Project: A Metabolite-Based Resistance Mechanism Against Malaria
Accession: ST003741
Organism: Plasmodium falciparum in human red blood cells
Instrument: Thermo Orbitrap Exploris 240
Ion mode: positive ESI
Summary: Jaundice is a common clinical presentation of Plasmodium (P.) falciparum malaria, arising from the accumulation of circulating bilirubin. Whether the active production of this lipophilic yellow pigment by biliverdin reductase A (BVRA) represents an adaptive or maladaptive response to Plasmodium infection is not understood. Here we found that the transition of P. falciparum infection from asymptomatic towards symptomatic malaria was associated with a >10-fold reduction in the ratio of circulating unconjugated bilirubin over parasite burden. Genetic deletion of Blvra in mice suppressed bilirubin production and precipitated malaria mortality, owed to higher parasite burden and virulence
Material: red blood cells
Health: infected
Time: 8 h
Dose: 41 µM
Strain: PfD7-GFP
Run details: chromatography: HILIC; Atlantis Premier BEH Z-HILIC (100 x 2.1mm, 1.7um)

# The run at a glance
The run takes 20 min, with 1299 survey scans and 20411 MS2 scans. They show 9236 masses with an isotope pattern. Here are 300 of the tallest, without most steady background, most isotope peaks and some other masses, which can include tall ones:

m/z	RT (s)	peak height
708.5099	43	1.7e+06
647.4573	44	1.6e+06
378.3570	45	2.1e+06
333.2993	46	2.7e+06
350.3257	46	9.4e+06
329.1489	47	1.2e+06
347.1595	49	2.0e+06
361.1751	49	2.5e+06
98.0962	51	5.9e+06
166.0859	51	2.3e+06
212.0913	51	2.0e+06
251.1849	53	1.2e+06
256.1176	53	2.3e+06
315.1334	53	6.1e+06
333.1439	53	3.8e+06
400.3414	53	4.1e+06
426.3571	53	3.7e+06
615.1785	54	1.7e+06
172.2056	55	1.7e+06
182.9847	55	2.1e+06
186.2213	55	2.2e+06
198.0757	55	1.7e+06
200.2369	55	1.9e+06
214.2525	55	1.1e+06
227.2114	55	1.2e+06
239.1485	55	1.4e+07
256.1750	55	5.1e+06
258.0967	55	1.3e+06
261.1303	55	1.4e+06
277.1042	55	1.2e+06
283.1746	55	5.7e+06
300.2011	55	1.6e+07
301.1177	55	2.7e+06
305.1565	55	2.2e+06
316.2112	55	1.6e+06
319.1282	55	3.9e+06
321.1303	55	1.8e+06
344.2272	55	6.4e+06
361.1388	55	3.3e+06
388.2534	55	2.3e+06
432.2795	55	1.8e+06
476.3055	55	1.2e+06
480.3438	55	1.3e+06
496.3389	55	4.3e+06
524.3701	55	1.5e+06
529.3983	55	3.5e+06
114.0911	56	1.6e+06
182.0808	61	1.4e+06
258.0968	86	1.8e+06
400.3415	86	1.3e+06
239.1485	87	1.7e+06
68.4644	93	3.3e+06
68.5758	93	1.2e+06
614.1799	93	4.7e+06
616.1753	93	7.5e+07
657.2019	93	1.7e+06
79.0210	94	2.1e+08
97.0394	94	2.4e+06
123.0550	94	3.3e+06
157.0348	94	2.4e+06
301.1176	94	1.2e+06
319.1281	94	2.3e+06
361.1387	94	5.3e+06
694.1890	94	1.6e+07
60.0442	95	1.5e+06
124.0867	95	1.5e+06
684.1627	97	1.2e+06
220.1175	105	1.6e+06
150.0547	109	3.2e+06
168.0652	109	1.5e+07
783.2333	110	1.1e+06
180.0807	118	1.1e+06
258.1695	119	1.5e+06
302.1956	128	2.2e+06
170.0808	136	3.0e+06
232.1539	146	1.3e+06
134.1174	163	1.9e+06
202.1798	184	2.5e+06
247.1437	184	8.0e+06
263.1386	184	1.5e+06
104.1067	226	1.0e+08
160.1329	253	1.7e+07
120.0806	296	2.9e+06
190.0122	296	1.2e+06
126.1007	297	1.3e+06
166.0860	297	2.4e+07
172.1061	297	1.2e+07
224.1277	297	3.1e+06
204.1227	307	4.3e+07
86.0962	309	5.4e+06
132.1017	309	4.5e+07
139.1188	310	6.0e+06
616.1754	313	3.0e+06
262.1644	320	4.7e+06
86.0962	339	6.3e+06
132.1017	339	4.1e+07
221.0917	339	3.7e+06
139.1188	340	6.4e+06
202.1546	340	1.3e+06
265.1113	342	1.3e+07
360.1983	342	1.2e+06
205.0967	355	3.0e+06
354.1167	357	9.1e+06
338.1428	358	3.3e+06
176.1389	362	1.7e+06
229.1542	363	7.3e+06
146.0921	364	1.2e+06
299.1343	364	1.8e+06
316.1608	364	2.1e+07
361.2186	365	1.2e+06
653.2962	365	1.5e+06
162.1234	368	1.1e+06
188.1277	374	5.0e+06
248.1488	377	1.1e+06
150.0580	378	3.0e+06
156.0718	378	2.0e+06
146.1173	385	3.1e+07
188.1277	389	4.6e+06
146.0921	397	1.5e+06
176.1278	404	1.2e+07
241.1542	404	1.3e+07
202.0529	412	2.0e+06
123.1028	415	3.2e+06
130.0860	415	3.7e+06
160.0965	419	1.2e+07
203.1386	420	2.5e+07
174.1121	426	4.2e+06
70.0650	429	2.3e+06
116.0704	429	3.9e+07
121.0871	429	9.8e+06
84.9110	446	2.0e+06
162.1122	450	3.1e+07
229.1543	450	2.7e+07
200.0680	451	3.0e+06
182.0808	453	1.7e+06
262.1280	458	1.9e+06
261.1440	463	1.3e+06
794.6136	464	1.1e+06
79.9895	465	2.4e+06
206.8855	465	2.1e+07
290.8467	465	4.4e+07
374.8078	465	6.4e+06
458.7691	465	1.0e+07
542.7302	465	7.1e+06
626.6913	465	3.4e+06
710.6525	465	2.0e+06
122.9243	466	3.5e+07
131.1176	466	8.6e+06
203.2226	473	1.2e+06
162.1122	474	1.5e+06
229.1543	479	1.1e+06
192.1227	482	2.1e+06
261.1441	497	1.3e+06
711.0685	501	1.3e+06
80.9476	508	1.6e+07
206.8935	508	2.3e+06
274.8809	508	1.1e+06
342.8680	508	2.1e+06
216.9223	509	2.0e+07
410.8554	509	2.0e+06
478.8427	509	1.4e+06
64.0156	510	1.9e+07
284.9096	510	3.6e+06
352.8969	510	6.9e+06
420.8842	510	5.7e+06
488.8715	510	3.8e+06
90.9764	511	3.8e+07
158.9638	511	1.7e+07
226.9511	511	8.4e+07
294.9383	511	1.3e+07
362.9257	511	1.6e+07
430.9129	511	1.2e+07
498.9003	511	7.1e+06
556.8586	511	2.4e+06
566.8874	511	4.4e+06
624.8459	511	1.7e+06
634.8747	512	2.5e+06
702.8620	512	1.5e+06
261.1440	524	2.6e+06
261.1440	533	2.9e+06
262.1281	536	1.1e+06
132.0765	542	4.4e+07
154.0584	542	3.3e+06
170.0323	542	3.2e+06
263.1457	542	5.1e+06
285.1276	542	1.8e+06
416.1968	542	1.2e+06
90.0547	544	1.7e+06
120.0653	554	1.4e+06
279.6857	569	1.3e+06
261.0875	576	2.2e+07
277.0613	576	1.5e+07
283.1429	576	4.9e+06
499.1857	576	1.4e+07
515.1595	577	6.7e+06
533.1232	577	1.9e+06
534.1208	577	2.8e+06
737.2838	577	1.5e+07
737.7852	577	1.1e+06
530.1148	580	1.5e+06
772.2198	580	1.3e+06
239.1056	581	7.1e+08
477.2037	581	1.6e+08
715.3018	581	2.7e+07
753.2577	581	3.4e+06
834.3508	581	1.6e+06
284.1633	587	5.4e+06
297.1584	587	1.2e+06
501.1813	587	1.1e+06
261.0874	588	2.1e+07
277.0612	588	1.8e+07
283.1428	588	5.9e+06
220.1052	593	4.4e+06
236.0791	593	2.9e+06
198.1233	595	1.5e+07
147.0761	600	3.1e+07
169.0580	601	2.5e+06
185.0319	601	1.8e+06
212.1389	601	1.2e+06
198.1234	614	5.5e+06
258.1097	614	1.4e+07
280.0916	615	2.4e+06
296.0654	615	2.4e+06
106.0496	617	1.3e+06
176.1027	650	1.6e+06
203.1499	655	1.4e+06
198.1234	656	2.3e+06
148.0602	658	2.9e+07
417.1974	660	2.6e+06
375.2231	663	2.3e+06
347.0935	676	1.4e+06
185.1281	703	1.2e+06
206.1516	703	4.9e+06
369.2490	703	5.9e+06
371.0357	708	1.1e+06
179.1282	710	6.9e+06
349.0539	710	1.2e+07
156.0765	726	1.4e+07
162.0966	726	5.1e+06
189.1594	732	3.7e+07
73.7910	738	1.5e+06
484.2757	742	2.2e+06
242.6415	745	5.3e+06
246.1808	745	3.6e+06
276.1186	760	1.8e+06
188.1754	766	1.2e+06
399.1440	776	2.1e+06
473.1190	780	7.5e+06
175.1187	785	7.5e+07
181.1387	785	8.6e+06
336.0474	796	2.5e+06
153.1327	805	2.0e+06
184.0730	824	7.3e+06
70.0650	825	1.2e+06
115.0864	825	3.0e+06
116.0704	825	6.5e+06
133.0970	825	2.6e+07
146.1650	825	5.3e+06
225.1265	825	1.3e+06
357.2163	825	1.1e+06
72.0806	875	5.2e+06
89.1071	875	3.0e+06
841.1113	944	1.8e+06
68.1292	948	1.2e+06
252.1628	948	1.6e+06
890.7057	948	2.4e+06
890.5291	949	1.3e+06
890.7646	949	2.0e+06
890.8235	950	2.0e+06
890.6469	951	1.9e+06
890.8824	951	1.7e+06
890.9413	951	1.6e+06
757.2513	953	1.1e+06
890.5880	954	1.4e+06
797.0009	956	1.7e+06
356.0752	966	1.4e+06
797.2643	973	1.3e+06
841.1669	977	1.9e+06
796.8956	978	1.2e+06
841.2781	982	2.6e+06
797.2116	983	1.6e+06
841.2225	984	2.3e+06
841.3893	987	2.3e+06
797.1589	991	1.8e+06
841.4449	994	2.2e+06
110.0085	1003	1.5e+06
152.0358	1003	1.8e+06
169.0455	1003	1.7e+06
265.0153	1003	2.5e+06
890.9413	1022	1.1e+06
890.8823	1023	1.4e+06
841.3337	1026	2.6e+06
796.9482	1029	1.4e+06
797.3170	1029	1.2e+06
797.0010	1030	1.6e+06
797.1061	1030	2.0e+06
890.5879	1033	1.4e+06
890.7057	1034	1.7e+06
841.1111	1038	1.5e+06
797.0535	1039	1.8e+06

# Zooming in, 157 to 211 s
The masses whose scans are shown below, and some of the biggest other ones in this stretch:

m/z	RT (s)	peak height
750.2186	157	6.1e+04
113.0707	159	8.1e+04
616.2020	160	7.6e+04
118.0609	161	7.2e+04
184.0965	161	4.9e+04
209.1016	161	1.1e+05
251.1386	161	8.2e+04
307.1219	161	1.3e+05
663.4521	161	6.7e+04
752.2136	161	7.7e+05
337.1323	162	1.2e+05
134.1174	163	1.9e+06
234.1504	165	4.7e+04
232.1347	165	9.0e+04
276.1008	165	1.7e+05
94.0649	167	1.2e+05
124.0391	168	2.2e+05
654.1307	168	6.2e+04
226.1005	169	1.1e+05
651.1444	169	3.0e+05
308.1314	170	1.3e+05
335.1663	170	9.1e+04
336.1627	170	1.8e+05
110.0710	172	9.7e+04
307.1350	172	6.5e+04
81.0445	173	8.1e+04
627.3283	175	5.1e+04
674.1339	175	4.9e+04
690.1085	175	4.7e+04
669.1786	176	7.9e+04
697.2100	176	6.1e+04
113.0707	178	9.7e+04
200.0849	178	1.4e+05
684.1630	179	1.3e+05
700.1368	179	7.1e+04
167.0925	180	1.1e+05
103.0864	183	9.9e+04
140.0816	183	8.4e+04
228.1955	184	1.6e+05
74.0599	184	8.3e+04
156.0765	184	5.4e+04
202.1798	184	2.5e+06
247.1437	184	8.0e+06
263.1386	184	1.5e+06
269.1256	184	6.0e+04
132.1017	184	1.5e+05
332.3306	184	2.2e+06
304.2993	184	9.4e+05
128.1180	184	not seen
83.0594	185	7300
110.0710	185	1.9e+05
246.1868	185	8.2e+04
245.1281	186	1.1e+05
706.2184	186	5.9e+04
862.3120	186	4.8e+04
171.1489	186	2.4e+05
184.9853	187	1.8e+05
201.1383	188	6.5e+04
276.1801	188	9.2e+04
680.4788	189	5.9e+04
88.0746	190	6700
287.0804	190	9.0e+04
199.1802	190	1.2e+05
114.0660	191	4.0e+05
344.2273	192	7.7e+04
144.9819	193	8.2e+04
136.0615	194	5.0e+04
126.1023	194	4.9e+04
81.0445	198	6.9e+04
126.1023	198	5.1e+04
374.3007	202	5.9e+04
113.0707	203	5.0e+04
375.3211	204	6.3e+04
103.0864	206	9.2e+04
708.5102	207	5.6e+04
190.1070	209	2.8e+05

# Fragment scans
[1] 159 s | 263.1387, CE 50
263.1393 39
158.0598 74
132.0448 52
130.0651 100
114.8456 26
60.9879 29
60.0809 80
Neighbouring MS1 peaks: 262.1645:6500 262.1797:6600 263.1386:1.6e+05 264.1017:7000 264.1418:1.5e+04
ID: Ion formula C14H19N2O3+; adduct and structure open. This scan alone may not settle the call.
Peak assignments:
- 60.0809 C3H10N+
- 130.0651 C9H8N+
- 132.0448 C8H6NO+
- 158.0598 C10H8NO+
- 263.1393 C14H19N2O3+ precursor

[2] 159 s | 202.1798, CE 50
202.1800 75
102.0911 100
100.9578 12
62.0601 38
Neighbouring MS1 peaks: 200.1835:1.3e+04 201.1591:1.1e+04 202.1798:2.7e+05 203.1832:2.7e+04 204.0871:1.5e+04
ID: Ion C11H24NO2+, likely [M+H]+ of C11H23NO2; structure open.
Structure candidates for C11H23NO2 [M+H]+, most likely first:
- 4-Hydroxy-1-(2-hydroxyethyl)-2,2,6,6-tetramethylpiperidine, CC1(C)CC(O)CC(C)(C)N1CCO, p=0.42
- something else, p=0.58
Peak assignments:
- 62.0601 C2H8NO+
- 102.0911 C5H12NO+
- 202.1800 C11H24NO2+ precursor

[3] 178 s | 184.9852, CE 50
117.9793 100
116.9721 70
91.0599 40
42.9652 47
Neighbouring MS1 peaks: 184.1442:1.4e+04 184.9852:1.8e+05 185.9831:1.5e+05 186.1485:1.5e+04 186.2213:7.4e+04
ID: Reads as inorganic or metal-containing ion.

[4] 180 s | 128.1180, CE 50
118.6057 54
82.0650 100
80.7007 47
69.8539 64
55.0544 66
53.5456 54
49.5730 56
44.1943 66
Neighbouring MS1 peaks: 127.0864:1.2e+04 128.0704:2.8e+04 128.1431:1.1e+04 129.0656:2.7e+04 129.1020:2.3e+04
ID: Ion C6H14N3+, likely [M+H]+ of C6H13N3; structure open. Some main peaks are unassigned, so the spectrum may be mixed.

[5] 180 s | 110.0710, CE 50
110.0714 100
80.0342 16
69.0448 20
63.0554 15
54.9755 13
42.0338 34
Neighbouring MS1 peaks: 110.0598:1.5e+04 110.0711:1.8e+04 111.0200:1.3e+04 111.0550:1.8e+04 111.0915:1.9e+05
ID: Ion formula C5H8N3+; adduct and structure open.
Peak assignments:
- 42.0338 C2H4N+
- 69.0448 C3H5N2+
- 110.0714 C5H8N3+ precursor

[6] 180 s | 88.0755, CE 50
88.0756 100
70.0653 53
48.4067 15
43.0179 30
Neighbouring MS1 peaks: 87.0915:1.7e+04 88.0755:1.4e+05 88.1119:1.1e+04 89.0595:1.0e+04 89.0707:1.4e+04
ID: Ion C4H10NO+, likely [M+H]+ of C4H9NO; structure open.
Structure candidates for C4H9NO [M+H]+, most likely first:
- Dimethylacetamide, CC(=O)N(C)C, p=0.24
- 3-aminobutan-2-one, CC(=O)C(C)N, p=0.07
- pyrrolidin-3-ol, OC1CCNC1, p=0.04
- 2-(1-Aziridinyl)ethanol, OCCN1CC1, p=0.03
- something else, p=0.62
Peak assignments:
- 43.0179 C2H3O+
- 70.0653 C4H8N+
- 88.0756 C4H10NO+ precursor

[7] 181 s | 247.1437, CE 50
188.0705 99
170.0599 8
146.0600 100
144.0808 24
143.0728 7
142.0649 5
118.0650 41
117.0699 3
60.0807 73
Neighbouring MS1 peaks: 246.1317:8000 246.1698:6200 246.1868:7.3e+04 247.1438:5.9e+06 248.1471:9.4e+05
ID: Hypaphorine, C14H18N2O2, [M+H]+, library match (level 2). SMILES C[N+](C)(C)C(Cc1c[nH]c2ccccc12)C(=O)[O-].
Peak assignments:
- 60.0807 C3H10N+ protonated trimethylamine
- 117.0699 C9H9+
- 118.0650 C8H8N+
- 142.0649 C10H8N+
- 144.0808 C10H10N+
- 146.0600 C9H8NO+
- 170.0599 C11H8NO+
- 188.0705 C11H10NO2+

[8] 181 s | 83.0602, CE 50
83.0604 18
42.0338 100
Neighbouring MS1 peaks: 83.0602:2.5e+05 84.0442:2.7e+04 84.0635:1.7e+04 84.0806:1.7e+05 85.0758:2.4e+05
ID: Ion formula C4H7N2+; adduct and structure open. This scan alone may not settle the call.
Peak assignments:
- 42.0338 C2H4N+
- 83.0604 C4H7N2+ precursor

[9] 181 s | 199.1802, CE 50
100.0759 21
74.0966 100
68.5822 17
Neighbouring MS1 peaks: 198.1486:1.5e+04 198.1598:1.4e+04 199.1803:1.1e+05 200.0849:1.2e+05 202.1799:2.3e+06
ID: Ion C11H23N2O+, likely [M+H]+ of C11H22N2O; structure open.
Structure candidates for C11H22N2O [M+H]+, most likely first:
- 3-cyclohexyl-1,1-diethylurea, CCN(CC)C(=O)NC1CCCCC1, p=0.21
- something else, p=0.79
Peak assignments:
- 74.0966 C4H12N+
- 100.0759 C5H10NO+

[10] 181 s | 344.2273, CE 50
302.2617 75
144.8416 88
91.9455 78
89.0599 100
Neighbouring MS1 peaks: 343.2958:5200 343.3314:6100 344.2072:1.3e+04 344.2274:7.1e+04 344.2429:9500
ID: [M+NH4]+ of C14H30O8; best candidate, uncertain: heptaethylene glycol, OCCOCCOCCOCCOCCOCCOCCO. Some main peaks are unassigned, so the spectrum may be mixed.

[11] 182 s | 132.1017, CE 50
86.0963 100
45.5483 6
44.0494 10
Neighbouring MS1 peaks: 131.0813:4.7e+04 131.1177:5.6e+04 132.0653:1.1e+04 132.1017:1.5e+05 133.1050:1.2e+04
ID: Ion C6H14NO2+, likely [M+H]+ of C6H13NO2; structure open.
Structure candidates for C6H13NO2 [M+H]+, most likely first:
- Leucine, CC(C)CC(N)C(=O)O, p=0.38
- something else, p=0.62
Peak assignments:
- 44.0494 C2H6N+
- 86.0963 C5H12N+

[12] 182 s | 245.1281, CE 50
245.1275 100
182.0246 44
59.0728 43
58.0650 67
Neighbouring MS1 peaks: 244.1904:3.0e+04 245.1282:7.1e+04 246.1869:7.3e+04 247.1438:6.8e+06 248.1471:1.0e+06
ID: Best ion formula, uncertain: C14H17N2O2+.
Peak assignments:
- 58.0650 C3H8N+
- 245.1275 C14H17N2O2+ precursor

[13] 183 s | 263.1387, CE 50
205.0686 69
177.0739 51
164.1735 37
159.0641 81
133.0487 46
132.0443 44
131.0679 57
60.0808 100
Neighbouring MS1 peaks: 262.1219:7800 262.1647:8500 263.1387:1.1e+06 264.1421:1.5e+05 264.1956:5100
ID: Best ion formula, uncertain: C14H19N2O3+. Some main peaks are unassigned, so the spectrum may be mixed.

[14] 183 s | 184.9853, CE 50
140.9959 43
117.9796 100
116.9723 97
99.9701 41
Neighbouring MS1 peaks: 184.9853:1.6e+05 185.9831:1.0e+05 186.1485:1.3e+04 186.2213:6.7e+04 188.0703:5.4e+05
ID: Reads as inorganic or metal-containing ion.

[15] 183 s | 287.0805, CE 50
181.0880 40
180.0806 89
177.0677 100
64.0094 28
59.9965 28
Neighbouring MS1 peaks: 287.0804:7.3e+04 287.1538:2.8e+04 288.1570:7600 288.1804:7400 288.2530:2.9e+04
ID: Best ion formula, uncertain: C9H21O6P2+. This scan alone may not settle the call. Some main peaks are unassigned, so the spectrum may be mixed.

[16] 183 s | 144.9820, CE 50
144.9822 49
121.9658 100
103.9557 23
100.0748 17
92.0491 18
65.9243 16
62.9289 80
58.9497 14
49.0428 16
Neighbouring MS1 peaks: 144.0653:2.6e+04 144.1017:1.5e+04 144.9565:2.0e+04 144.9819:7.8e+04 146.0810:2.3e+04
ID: Reads as inorganic or metal-containing ion. This scan alone may not settle the call.

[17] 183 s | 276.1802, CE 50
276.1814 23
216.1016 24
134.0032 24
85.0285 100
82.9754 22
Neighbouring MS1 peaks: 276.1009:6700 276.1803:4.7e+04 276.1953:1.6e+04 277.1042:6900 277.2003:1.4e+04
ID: Ion formula C13H26NO5+; adduct and structure open. This scan alone may not settle the call.
Peak assignments:
- 85.0285 C4H5O2+
- 276.1814 C13H26NO5+ precursor

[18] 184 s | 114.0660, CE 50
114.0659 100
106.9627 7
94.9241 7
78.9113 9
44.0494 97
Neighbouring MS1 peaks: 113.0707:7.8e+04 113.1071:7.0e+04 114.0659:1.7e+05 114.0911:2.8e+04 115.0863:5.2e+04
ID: Ion C4H8N3O+, likely [M+H]+ of C4H7N3O; structure open.
Structure candidates for C4H7N3O [M+H]+, most likely first:
- Creatinine, CN1CC(=O)NC1=N, p=0.37
- something else, p=0.63
Peak assignments:
- 44.0494 C2H6N+
- 114.0659 C4H8N3O+ precursor

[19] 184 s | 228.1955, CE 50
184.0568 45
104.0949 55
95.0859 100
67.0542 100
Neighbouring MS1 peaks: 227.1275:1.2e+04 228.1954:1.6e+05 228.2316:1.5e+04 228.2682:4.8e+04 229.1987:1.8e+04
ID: Ion formula C13H26NO2+; adduct and structure open.
Peak assignments:
- 67.0542 C5H7+
- 95.0859 C7H11+

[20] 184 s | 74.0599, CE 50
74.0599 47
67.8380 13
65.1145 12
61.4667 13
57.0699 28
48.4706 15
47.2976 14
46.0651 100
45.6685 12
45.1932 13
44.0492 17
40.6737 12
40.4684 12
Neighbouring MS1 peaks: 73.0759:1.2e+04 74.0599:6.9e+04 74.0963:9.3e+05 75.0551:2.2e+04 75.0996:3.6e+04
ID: Ion C3H8NO+, likely [M+H]+ of C3H7NO; structure open. The spectrum may be mixed.

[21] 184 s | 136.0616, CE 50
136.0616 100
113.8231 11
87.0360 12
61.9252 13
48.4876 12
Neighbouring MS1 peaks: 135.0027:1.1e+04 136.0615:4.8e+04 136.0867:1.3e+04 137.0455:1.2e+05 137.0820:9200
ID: Ion formula C5H6N5+; adduct and structure open. This scan alone may not settle the call.

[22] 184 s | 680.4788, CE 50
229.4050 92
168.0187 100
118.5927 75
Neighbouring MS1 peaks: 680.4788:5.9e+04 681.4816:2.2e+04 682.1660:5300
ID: Best ion formula, uncertain: C42H67NO4P+. This ion alone may not settle the call. Some main peaks are unassigned, so the spectrum may be mixed.

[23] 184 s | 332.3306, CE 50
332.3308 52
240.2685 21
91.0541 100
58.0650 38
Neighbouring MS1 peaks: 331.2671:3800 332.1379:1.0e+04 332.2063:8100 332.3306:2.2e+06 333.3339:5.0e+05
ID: [M]+ of C23H42N: Benzyl-dimethyl-tetradecylammonium, CCCCCCCCCCCCCC[N+](C)(C)Cc1ccccc1, or an isomer much like it.
Peak assignments:
- 58.0650 C3H8N+
- 91.0541 C7H7+
- 240.2685 C16H34N+
- 332.3308 C23H42N+ precursor

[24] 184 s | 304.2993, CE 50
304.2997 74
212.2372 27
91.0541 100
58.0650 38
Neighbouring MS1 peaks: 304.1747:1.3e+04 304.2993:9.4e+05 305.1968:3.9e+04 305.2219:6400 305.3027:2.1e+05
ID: [M]+ of C21H38N: Benzododecinium, CCCCCCCCCCCC[N+](C)(C)Cc1ccccc1, or an isomer much like it.
Peak assignments:
- 58.0650 C3H8N+
- 91.0541 C7H7+
- 212.2372 C14H30N+
- 304.2997 C21H38N+ precursor

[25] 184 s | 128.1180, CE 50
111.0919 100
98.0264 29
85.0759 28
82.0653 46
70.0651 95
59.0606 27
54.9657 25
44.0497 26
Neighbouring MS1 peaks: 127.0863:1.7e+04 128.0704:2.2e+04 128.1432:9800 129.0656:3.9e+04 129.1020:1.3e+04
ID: Ion formula C6H14N3+; adduct and structure open.
Peak assignments:
- 44.0497 C2H6N+
- 59.0606 C2H7N2+
- 70.0651 C4H8N+
- 82.0653 C5H8N+
- 85.0759 C4H9N2+
- 111.0919 C6H11N2+

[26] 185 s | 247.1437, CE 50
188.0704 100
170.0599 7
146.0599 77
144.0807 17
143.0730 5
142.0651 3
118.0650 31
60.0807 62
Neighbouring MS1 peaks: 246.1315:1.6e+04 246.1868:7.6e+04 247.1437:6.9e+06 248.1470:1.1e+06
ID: Neutral formula C14H18N2O2 ([M+H]+); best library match Hypaphorine, SMILES C[N+](C)(C)C(Cc1c[nH]c2ccccc12)C(=O)[O-].
Peak assignments:
- 60.0807 C3H10N+ protonated trimethylamine
- 118.0650 C8H8N+
- 142.0651 C10H8N+
- 144.0807 C10H10N+
- 146.0599 C9H8NO+
- 170.0599 C11H8NO+
- 188.0704 C11H10NO2+

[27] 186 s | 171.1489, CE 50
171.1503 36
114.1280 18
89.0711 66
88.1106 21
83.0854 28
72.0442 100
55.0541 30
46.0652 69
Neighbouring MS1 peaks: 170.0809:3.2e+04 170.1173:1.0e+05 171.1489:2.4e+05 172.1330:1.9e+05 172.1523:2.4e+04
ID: 3-Cyclohexyl-1,1-dimethylurea, CN(C)C(=O)NC1CCCCC1; C9H18N2O, [M+H]+. No standard was run. Class: Organic carbonic acids and derivatives.
Structure candidates for C9H18N2O [M+H]+, most likely first:
- 3-Cyclohexyl-1,1-dimethylurea, CN(C)C(=O)NC1CCCCC1, p=0.92
- something else, p=0.08
Peak assignments:
- 46.0652 C2H8N+
- 55.0541 C4H7+
- 72.0442 C3H6NO+
- 83.0854 C6H11+
- 89.0711 C3H9N2O+
- 114.1280 C7H16N+
- 171.1503 C9H19N2O+ precursor

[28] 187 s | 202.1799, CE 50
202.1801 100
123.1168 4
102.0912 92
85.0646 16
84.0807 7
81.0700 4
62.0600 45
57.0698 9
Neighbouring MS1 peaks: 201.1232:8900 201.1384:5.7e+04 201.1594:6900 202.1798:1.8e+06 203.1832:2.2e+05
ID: Level 2: 4-Hydroxy-1-(2-hydroxyethyl)-2,2,6,6-tetramethylpiperidine | C11H23NO2 | [M+H]+ | CC1(C)CC(O)CC(C)(C)N1CCO.
Peak assignments:
- 57.0698 C4H9+
- 62.0600 C2H8NO+
- 81.0700 C6H9+
- 84.0807 C5H10N+ tetrahydropyridinium (piperidine type)
- 85.0646 C5H9O+
- 102.0912 C5H12NO+
- 123.1168 C9H15+
- 202.1801 C11H24NO2+ precursor

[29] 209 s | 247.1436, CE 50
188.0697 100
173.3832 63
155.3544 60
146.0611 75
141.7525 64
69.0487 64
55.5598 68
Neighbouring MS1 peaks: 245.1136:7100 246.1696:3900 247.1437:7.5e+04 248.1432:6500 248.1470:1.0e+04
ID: Best ion formula, uncertain: C14H19N2O2+. Some main peaks are unassigned, so the spectrum may be mixed.

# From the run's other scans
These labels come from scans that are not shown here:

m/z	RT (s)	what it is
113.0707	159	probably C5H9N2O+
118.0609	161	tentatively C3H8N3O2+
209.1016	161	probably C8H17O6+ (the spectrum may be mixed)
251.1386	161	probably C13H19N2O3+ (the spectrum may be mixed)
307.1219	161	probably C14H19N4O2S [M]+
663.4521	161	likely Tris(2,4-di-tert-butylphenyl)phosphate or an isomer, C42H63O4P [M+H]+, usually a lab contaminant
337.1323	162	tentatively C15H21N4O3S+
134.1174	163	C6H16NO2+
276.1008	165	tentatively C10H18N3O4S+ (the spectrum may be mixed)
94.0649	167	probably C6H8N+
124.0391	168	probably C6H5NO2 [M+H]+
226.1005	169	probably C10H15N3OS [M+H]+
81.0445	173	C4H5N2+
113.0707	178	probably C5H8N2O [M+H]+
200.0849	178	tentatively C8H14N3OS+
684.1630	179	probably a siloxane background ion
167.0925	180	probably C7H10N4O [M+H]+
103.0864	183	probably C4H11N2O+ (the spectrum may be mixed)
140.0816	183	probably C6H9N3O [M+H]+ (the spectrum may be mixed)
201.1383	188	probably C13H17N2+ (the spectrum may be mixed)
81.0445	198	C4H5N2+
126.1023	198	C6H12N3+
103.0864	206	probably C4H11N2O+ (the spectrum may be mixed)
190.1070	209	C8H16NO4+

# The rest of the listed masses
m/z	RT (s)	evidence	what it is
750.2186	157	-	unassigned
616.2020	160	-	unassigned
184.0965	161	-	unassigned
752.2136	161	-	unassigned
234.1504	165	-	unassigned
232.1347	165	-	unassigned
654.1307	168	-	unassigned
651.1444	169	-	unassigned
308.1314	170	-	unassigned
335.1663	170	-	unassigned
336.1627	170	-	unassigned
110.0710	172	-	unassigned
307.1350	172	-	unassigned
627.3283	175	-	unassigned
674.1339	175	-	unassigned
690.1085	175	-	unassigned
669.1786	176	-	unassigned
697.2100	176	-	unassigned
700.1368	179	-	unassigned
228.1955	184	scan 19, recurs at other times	C13H26NO2+ (perhaps background, or a peak's tail)
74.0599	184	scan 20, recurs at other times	probably C3H7NO [M+H]+ (the spectrum may be mixed) (perhaps background, or a peak's tail)
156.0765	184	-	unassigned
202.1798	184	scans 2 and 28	putatively 4-Hydroxy-1-(2-hydroxyethyl)-2,2,6,6-tetramethylpiperidine, C11H23NO2 [M+H]+, usually a lab contaminant
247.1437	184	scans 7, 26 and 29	putatively Hypaphorine, C14H18N2O2 [M+H]+
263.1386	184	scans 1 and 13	probably C14H19N2O3+
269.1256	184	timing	probably [M+Na]+ of the molecule that gives 247.1437 (putatively Hypaphorine)
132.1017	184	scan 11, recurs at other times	probably C6H13NO2 [M+H]+ (perhaps background, or a peak's tail)
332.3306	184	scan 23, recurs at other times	Benzyl-dimethyl-tetradecylammonium or an isomer, C23H42N [M]+, usually a lab contaminant (perhaps background, or a peak's tail)
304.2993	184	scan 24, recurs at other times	Benzododecinium or an isomer, C21H38N [M]+, usually a lab contaminant (perhaps background, or a peak's tail)
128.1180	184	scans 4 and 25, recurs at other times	probably C6H13N3 [M+H]+ (the spectrum may be mixed) (not in the survey scan, so doubtful) (perhaps background, or a peak's tail)
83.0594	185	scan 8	probably C4H7N2+
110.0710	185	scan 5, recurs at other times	C5H8N3+ (perhaps background, or a peak's tail)
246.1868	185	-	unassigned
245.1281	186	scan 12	tentatively C14H17N2O2+
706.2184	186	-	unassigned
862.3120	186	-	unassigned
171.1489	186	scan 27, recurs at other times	3-Cyclohexyl-1,1-dimethylurea, C9H18N2O [M+H]+ (perhaps background, or a peak's tail)
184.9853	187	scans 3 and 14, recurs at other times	probably an inorganic or metal-containing ion (perhaps background, or a peak's tail)
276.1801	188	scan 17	probably C13H26NO5+
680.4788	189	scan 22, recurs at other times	tentatively C42H67NO4P+ (the spectrum may be mixed) (perhaps background, or a peak's tail)
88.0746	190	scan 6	probably C4H9NO [M+H]+
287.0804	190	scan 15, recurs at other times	tentatively C9H21O6P2+ (the spectrum may be mixed) (perhaps background, or a peak's tail)
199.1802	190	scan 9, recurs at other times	probably C11H22N2O [M+H]+ (perhaps background, or a peak's tail)
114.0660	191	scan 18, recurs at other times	probably C4H7N3O [M+H]+ (perhaps background, or a peak's tail)
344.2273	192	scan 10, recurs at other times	tentatively heptaethylene glycol, C14H30O8 [M+NH4]+ (the spectrum may be mixed), usually a lab contaminant (perhaps background, or a peak's tail)
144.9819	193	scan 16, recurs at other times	probably an inorganic or metal-containing ion (perhaps background, or a peak's tail)
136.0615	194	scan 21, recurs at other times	probably C5H6N5+ (perhaps background, or a peak's tail)
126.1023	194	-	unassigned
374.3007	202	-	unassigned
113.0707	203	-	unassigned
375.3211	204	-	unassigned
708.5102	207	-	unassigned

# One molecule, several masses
- At 184 s, 2 masses probably come from one molecule, putatively Hypaphorine (C14H18N2O2): 247.1437 [M+H]+ and 269.1256 [M+Na]+.